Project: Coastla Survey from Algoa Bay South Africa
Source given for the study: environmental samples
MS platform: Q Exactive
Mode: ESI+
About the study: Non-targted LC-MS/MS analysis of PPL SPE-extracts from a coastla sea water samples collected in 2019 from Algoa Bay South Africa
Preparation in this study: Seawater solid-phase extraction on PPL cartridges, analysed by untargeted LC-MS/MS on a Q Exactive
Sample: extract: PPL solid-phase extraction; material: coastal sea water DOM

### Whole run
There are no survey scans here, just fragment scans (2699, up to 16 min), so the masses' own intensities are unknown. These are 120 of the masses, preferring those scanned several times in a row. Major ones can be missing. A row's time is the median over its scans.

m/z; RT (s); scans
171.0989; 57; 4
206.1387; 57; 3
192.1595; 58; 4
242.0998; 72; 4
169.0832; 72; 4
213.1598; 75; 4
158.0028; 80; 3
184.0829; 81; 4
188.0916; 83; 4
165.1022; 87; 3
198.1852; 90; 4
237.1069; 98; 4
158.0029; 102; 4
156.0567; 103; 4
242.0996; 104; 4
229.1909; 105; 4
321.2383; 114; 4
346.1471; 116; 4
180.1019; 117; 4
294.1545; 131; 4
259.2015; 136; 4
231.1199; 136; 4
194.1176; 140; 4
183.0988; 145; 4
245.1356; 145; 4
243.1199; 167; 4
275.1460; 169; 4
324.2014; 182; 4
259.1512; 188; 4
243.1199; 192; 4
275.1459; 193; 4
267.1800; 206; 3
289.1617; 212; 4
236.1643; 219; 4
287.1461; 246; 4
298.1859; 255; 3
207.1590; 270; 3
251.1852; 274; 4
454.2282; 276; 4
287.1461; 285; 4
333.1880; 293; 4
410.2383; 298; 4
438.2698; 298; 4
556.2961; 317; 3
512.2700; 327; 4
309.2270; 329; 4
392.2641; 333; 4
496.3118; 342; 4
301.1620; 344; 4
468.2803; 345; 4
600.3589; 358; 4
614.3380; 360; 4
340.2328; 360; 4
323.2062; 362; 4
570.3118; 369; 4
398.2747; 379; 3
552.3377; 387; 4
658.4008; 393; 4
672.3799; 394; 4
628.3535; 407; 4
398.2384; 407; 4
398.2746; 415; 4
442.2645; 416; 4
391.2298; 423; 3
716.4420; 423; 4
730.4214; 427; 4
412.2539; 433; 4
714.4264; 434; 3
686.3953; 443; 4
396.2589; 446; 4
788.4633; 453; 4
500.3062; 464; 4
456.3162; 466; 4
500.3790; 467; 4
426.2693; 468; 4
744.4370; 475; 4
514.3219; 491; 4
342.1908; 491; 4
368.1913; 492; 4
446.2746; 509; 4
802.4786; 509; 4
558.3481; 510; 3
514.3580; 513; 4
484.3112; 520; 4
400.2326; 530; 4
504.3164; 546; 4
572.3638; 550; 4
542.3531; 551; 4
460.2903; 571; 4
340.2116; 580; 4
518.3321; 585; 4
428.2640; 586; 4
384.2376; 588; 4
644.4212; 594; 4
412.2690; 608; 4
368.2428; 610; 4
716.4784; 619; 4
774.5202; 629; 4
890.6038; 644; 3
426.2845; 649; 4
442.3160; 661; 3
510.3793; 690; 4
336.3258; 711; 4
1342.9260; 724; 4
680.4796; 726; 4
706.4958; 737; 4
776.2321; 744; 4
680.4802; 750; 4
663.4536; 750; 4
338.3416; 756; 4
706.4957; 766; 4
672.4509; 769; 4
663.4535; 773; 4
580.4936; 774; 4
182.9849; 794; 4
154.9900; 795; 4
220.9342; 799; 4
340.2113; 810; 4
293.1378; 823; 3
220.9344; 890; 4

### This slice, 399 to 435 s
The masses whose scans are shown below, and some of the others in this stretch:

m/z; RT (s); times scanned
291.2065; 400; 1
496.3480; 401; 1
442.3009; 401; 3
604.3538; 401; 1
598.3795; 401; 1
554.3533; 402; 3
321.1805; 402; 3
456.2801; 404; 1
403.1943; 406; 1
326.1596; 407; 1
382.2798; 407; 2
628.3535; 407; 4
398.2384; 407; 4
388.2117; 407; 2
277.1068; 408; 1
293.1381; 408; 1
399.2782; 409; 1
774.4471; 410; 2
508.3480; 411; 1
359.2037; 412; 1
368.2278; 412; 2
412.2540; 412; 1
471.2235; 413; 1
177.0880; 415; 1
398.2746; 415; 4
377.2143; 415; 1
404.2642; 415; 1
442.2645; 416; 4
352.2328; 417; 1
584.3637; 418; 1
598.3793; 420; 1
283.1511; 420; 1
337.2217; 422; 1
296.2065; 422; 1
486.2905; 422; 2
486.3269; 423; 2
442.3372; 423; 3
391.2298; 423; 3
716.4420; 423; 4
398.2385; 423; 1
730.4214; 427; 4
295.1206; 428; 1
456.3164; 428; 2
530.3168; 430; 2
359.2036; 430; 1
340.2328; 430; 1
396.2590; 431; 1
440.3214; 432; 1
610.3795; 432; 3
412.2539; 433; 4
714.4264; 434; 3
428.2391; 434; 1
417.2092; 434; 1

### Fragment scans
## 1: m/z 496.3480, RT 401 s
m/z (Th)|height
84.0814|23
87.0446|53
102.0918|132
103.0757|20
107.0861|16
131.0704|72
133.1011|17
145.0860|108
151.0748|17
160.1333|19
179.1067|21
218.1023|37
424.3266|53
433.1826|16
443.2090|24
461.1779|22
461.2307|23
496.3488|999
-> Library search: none. Ranked ion formulas (unconfirmed): C24H50NO9+ 0.70. Under C24H50NO9+: assigned ions: 424.3266 C21H46NO7+, 218.1023 C9H16NO5+, 179.1067 C11H15O2+, 160.1333 C8H18NO2+, 151.0748 C9H11O2+, 145.0860 C7H13O3+, 133.1011 C10H13+, 131.0704 C6H11O3+, 107.0861 C8H11+, 103.0757 C5H11O2+, 87.0446 C4H7O2+.

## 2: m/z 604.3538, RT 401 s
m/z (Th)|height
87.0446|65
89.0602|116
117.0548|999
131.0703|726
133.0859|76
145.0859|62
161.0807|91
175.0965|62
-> Ion formula probably C26H54NO14+.
Annotated peaks: 87.0446: C4H7O2+ | 89.0602: C4H9O2+ | 117.0548: C5H9O3+ | 131.0703: C6H11O3+ | 133.0859: C6H13O3+ | 145.0859: C7H13O3+ | 161.0807: C7H13O4+ | 175.0965: C8H15O4+

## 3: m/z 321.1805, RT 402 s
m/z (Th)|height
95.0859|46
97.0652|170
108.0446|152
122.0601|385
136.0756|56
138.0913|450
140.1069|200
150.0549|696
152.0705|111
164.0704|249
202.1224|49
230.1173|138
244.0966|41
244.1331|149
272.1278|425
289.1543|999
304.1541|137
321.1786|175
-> Ion C17H25N2O4+, likely [M+H]+ of C17H24N2O4; structure open.
Annotated peaks: 95.0859: C7H11+ | 97.0652: C6H9O+ | 108.0446: C6H6NO+ | 122.0601: C7H8NO+ | 136.0756: C8H10NO+ | 138.0913: C8H12NO+ | 140.1069: C8H14NO+ | 150.0549: C8H8NO2+ | 152.0705: C8H10NO2+ | 164.0704: C9H10NO2+ | 202.1224: C13H16NO+ | 230.1173: C14H16NO2+ | 244.0966: C14H14NO3+ | 244.1331: C15H18NO2+ | 272.1278: C16H18NO3+ | 289.1543: C16H21N2O3+ | 304.1541: C17H22NO4+ | 321.1786: C17H25N2O4+ (precursor)

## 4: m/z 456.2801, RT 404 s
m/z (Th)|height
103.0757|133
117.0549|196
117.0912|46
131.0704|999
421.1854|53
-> Ion C20H42NO10+, likely [M+NH4]+ of C20H38O10; structure open.
Annotated peaks: 103.0757: C5H11O2+ | 117.0549: C5H9O3+ | 117.0912: C6H13O2+ | 131.0704: C6H11O3+

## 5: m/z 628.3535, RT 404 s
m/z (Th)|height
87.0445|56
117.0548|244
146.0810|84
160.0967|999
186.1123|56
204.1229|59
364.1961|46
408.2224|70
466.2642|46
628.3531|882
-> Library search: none. Ranked ion formulas (unconfirmed): C32H56NO7P2+ 0.42. By mass alone: 160.0967 C7H14NO3+, 146.0810 C6H12NO3+, 117.0548 C5H9O3+, 87.0445 C4H7O2+.

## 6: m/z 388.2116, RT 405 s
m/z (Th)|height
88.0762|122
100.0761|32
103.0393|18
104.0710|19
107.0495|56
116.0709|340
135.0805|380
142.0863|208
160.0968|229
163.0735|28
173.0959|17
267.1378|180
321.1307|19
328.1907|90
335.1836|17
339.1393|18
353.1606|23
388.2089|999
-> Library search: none. Ranked ion formulas (unconfirmed): C22H30NO5+ 0.85. Under C22H30NO5+: fragments: 328.1907 C20H26NO3+, 267.1378 C18H19O2+, 173.0959 C12H13O+, 160.0968 C7H14NO3+, 142.0863 C7H12NO2+, 135.0805 C9H11O+, 116.0709 C5H10NO2+, 107.0495 C7H7O+, 104.0710 C4H10NO2+, 103.0393 C4H7O3+, 100.0761 C5H10NO+, 88.0762 C4H10NO+. Losses from the precursor: C2H4O2 to 328.1907.

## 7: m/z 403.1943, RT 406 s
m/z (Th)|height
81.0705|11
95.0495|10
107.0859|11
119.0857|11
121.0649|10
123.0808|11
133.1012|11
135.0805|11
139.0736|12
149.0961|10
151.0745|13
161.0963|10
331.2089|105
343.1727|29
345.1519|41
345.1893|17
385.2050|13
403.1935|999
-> Ion C17H32NaO9+, likely [M+Na]+ of C17H32O9; structure open. Another ion of the same compound would help confirm this.
Annotated peaks: 81.0705: C6H9+ | 95.0495: C6H7O+ | 107.0859: C8H11+ | 119.0857: C9H11+ | 121.0649: C8H9O+ | 123.0808: C8H11O+ | 133.1012: C10H13+ | 135.0805: C9H11O+ | 139.0736: C6H12NaO2+ | 149.0961: C10H13O+ | 161.0963: C11H13O+ | 331.2089: C15H32NaO6+ | 343.1727: C15H28NaO7+ | 345.1519: C14H26NaO8+ | 345.1893: C15H30NaO7+ | 403.1935: C17H32NaO9+ (precursor)

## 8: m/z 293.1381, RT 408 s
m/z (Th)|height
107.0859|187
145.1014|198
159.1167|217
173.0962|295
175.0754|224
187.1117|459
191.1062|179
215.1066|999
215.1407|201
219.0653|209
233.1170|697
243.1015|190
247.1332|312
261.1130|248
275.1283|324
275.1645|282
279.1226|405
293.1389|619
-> Ion C16H21O5+, likely [M+H]+ of C16H20O5; structure open. A better scan would help confirm this.
Annotated peaks: 107.0859: C8H11+ | 145.1014: C11H13+ | 159.1167: C12H15+ | 173.0962: C12H13O+ | 175.0754: C11H11O2+ | 187.1117: C13H15O+ | 191.1062: C12H15O2+ | 215.1066: C14H15O2+ | 219.0653: C12H11O4+ | 233.1170: C14H17O3+ | 243.1015: C15H15O3+ | 247.1332: C15H19O3+ | 261.1130: C15H17O4+ | 275.1283: C16H19O4+ | 279.1226: C15H19O5+ | 293.1389: C16H21O5+ (precursor)

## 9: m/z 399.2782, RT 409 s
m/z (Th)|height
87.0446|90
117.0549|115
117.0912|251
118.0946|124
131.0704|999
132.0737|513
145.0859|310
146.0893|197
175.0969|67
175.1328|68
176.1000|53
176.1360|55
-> Ion C18H40NO8+, likely [M+NH4]+ of C18H36O8; structure open. What was isolated is the M+1 isotope of that ion.

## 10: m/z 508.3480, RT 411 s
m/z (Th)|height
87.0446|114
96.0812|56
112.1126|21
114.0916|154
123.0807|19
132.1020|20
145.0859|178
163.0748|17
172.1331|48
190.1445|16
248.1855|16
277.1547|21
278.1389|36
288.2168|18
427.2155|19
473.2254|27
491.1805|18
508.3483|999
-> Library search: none. Ranked ion formulas (unconfirmed): C25H50NO9+ 0.72. Under C25H50NO9+: assigned ions: 288.2168 C15H30NO4+, 278.1389 C15H20NO4+, 248.1855 C12H26NO4+, 190.1445 C9H20NO3+, 172.1331 C9H18NO2+, 163.0748 C10H11O2+, 145.0859 C7H13O3+, 123.0807 C8H11O+, 87.0446 C4H7O2+.

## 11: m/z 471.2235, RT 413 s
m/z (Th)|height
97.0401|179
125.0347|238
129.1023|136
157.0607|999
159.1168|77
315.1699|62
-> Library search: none. Formula: undetermined. By mass alone: 159.1168 C12H15+, 157.0607 C6H9N2O3+, 129.1023 C6H13N2O+, 125.0347 C5H5N2O2+, 97.0401 C4H5N2O+.

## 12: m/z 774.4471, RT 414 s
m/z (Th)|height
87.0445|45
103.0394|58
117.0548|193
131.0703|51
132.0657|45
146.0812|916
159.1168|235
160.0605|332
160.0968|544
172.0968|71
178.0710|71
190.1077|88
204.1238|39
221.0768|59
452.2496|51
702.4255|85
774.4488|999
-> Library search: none. Formula: undetermined. By mass alone: 172.0968 C8H14NO3+, 160.0968 C7H14NO3+, 160.0605 C6H10NO4+, 159.1168 C12H15+, 146.0812 C6H12NO3+, 131.0703 C6H11O3+, 117.0548 C5H9O3+, 103.0394 C4H7O3+.

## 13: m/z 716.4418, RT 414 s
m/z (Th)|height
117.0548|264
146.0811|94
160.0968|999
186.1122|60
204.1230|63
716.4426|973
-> Ion formula probably C33H66NO15+. Another ion of the same compound would help confirm this.
Annotated peaks: 117.0548: C5H9O3+ | 146.0811: C6H12NO3+ | 160.0968: C7H14NO3+ | 186.1122: C9H16NO3+ | 204.1230: C9H18NO4+ | 716.4426: C33H66NO15+ (precursor)

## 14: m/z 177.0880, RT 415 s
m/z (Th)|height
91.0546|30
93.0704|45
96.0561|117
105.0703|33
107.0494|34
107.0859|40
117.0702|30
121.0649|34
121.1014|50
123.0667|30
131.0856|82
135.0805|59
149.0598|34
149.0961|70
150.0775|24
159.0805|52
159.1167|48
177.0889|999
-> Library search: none. Formula: undetermined. Losses from the precursor: HCN to 150.0775. By mass alone: 150.0775 C6H8N5+, 135.0805 C9H11O+, 123.0667 C5H7N4+, 121.1014 C9H13+, 121.0649 C8H9O+, 107.0859 C8H11+, 107.0494 C7H7O+, 96.0561 C4H6N3+, 93.0704 C7H9+.

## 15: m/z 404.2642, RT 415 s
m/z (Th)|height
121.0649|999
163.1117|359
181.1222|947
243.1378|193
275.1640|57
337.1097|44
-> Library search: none. Ranked ion formulas (unconfirmed): C20H38NO7+ 0.74. Under C20H38NO7+: assigned product ions: 275.1640 C17H23O3+, 181.1222 C11H17O2+, 163.1117 C11H15O+, 121.0649 C8H9O+.

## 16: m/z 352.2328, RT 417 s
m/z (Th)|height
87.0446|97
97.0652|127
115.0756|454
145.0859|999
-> Ion C16H34NO7+, likely [M+NH4]+ of C16H30O7; structure open.
Annotated peaks: 87.0446: C4H7O2+ | 97.0652: C6H9O+ | 115.0756: C6H11O2+ | 145.0859: C7H13O3+

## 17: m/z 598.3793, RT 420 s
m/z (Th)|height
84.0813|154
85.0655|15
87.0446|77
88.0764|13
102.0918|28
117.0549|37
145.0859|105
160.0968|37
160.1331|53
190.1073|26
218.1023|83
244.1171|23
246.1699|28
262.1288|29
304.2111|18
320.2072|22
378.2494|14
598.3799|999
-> Ion formula probably C28H56NO12+.
Possible structures (probability): CCOC(=O)CCOCCOCCOCCOCCOCCOCCOCCOCCOCCOC1CCNCC1 as [M+H]+: 18% | C#CCOCCOCCOCCOCCOCCOCCOCCOCCOCCOCCC(=O)OC(C)(C)C as [M+NH4]+: 7% | none of these: 75%
Annotated peaks: 84.0813: C5H10N+ | 85.0655: C5H9O+ | 87.0446: C4H7O2+ | 88.0764: C4H10NO+ | 102.0918: C5H12NO+ | 117.0549: C5H9O3+ | 145.0859: C7H13O3+ | 160.0968: C7H14NO3+ | 160.1331: C8H18NO2+ | 190.1073: C8H16NO4+ | 218.1023: C9H16NO5+ | 246.1699: C12H24NO4+ | 262.1288: C11H20NO6+ | 320.2072: C15H30NO6+ | 378.2494: C18H36NO7+ | 598.3799: C28H56NO12+ (precursor)

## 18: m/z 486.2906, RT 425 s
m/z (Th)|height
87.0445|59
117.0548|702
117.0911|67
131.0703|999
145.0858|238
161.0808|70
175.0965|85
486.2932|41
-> Ion C21H44NO11+, likely [M+NH4]+ of C21H40O11; structure open.
Possible structures for C21H40O11 [M+NH4]+ (probability): CCOC(=O)CCOCCOCCOCCOCCOCCOCCOCCC(=O)OC: 5% | COC(=O)COCCOCCOCCOCCOCCOCCOCC(=O)OC(C)(C)C: 5% | none of these: 90%
Annotated peaks: 87.0445: C4H7O2+ | 117.0548: C5H9O3+ | 117.0911: C6H13O2+ | 131.0703: C6H11O3+ | 145.0858: C7H13O3+ | 161.0808: C7H13O4+ | 175.0965: C8H15O4+ | 486.2932: C21H44NO11+ (precursor)

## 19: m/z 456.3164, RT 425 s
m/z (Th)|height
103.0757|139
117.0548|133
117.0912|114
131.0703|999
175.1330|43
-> Ion C21H46NO9+, likely [M+NH4]+ of C21H42O9; structure open.
Annotated peaks: 103.0757: C5H11O2+ | 117.0548: C5H9O3+ | 117.0912: C6H13O2+ | 131.0703: C6H11O3+ | 175.1330: C9H19O3+

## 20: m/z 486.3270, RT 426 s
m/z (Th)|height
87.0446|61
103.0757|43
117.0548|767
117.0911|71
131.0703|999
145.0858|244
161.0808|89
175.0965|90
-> Ion C22H48NO10+, likely [M+NH4]+ of C22H44O10; structure open.
Possible structures for C22H44O10 [M+NH4]+ (probability): COCCOCCOCCOCCOCCOCCOCCOCCC(=O)OC(C)(C)C: 18% | CCCCOCCOCCOCCOCCOCCOCCOCCOCCC(=O)OC: 9% | CCOC(=O)CCOCCOCCOCCOCCOCCOCCOCCOC(C)C: 8% | none of these: 65%
Annotated peaks: 87.0446: C4H7O2+ | 103.0757: C5H11O2+ | 117.0548: C5H9O3+ | 117.0911: C6H13O2+ | 131.0703: C6H11O3+ | 145.0858: C7H13O3+ | 161.0808: C7H13O4+ | 175.0965: C8H15O4+

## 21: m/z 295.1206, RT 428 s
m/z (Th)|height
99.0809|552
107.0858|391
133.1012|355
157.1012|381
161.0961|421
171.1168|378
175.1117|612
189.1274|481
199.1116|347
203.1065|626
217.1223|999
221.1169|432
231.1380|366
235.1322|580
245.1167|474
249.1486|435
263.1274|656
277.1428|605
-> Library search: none. Formula: undetermined. By mass alone: 171.1168 C13H15+, 161.0961 C11H13O+, 157.1012 C12H13+, 133.1012 C10H13+, 107.0858 C8H11+, 99.0809 C6H11O+.

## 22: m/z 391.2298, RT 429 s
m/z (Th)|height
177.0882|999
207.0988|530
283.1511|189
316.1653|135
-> [M+H]+ of Hexa(methoxymethyl)melamine (C15H30N6O6); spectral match. O(C)CN(COC)c1nc(N(COC)COC)nc(N(COC)COC)n1

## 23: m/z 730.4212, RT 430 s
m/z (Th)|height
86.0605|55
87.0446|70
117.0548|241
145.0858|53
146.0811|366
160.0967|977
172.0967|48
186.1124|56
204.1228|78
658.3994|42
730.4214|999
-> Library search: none. Ranked ion formulas (unconfirmed): C37H66NO9P2+ 0.63. If right, neutral C37H65NO9P2, [M+H]+. Under C37H66NO9P2+: peaks explained: 658.3994 C34H62NO7P2+, 204.1228 C9H18NO4+, 186.1124 C9H16NO3+, 172.0967 C8H14NO3+, 160.0967 C7H14NO3+, 146.0811 C6H12NO3+, 145.0858 C7H13O3+, 117.0548 C5H9O3+, 87.0446 C4H7O2+, 86.0605 C4H8NO+.

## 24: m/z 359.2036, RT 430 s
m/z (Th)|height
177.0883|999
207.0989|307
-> Ion formula C14H27N6O5+; adduct and structure open. Likely class: Organonitrogen compounds.
Annotated peaks: 207.0989: C7H15N2O5+

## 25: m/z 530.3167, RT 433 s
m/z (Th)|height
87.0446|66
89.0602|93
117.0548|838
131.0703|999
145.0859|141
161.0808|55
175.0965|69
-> Ion C23H48NO12+, likely [M+NH4]+ of C23H44O12; structure open.
Possible structures (probability): COC(=O)COCCOCCOCCOCCOCCOCCOCCOCC(=O)OC(C)(C)C as [M+NH4]+: 16% | CCOC(=O)CCOCCOCCOCCOCCOCCOCCOCCOCCC(=O)OC as [M+NH4]+: 8% | NCCOCCOCCOCCOCCOCCOCCOCCOCCOCCOCCC(=O)O as [M+H]+: 6% | COC(=O)COCCOCCOCCOCCOCCOCCOCCOCCOCCOCCN as [M+H]+: 5% | C=COCCOCCOCCOCCOCCOCCOCCOCCOCCOCC(=O)OC as [M+NH4]+: 3% | none of these: 62%
Annotated peaks: 87.0446: C4H7O2+ | 89.0602: C4H9O2+ | 117.0548: C5H9O3+ | 131.0703: C6H11O3+ | 145.0859: C7H13O3+ | 161.0808: C7H13O4+ | 175.0965: C8H15O4+

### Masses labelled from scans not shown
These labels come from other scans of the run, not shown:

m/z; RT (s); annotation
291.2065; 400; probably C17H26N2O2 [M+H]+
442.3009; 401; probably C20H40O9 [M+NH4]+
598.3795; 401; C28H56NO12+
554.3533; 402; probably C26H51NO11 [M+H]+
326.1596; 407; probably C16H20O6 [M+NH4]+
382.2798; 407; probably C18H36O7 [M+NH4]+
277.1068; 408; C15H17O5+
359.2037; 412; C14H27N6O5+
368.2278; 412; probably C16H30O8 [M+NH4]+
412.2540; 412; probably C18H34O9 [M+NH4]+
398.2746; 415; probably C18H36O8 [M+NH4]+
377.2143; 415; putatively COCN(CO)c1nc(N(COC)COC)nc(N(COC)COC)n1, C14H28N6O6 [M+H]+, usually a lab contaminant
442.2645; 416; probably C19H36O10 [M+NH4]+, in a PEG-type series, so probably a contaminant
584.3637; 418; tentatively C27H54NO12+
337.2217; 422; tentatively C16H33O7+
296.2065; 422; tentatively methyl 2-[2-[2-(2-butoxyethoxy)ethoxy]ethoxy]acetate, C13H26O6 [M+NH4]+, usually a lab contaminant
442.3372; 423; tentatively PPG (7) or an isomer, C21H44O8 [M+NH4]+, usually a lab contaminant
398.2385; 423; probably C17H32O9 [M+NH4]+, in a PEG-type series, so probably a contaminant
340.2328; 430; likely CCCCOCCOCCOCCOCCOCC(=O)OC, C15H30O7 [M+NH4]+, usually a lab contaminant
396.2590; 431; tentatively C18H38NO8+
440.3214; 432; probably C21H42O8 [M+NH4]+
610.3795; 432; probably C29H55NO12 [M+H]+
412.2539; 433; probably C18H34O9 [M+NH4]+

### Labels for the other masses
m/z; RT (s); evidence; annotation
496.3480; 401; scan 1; unassigned
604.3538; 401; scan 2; tentatively C26H54NO14+, in a PEG-type series, so probably a contaminant
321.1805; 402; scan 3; probably C17H24N2O4 [M+H]+
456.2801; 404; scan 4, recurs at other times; probably C20H38O10 [M+NH4]+ (perhaps background, or a peak's tail)
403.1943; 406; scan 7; probably C17H32O9 [M+Na]+
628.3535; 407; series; likely an ethoxylated polymer, one of a series 44.026 Da apart in neutral mass
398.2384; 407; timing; probably [M+NH4]+ of the molecule that gives 403.1943 (C17H32O9)
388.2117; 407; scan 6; unassigned
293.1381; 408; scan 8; probably C16H20O5 [M+H]+
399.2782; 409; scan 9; perhaps an isotope peak of C18H40NO8+
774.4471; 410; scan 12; unassigned
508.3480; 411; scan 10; unassigned
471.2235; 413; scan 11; unassigned
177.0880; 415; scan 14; unassigned
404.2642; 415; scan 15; unassigned
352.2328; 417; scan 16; probably C16H30O7 [M+NH4]+
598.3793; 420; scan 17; tentatively C28H56NO12+
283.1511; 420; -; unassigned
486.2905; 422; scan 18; probably C21H40O11 [M+NH4]+, in a PEG-type series, so probably a contaminant
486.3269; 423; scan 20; probably C22H44O10 [M+NH4]+
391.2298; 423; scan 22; putatively Hexa(methoxymethyl)melamine, C15H30N6O6 [M+H]+, usually a lab contaminant
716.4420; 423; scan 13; tentatively C33H66NO15+
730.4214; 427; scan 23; unassigned
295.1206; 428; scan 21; unassigned
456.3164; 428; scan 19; probably C21H42O9 [M+NH4]+
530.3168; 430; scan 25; probably C23H44O12 [M+NH4]+, in a PEG-type series, so probably a contaminant
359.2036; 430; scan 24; C14H27N6O5+
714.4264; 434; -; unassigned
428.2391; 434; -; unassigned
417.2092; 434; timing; probably [M+Na]+ of the molecule that gives 412.2539 (C18H34O9)

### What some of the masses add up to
- At 406 s, 2 masses probably come from one molecule, C17H32O9: 403.1943 [M+Na]+ and 398.2384 [M+NH4]+.
- At 433 s, 2 masses probably come from one molecule, C18H34O9: 412.2539 [M+NH4]+ and 417.2092 [M+Na]+.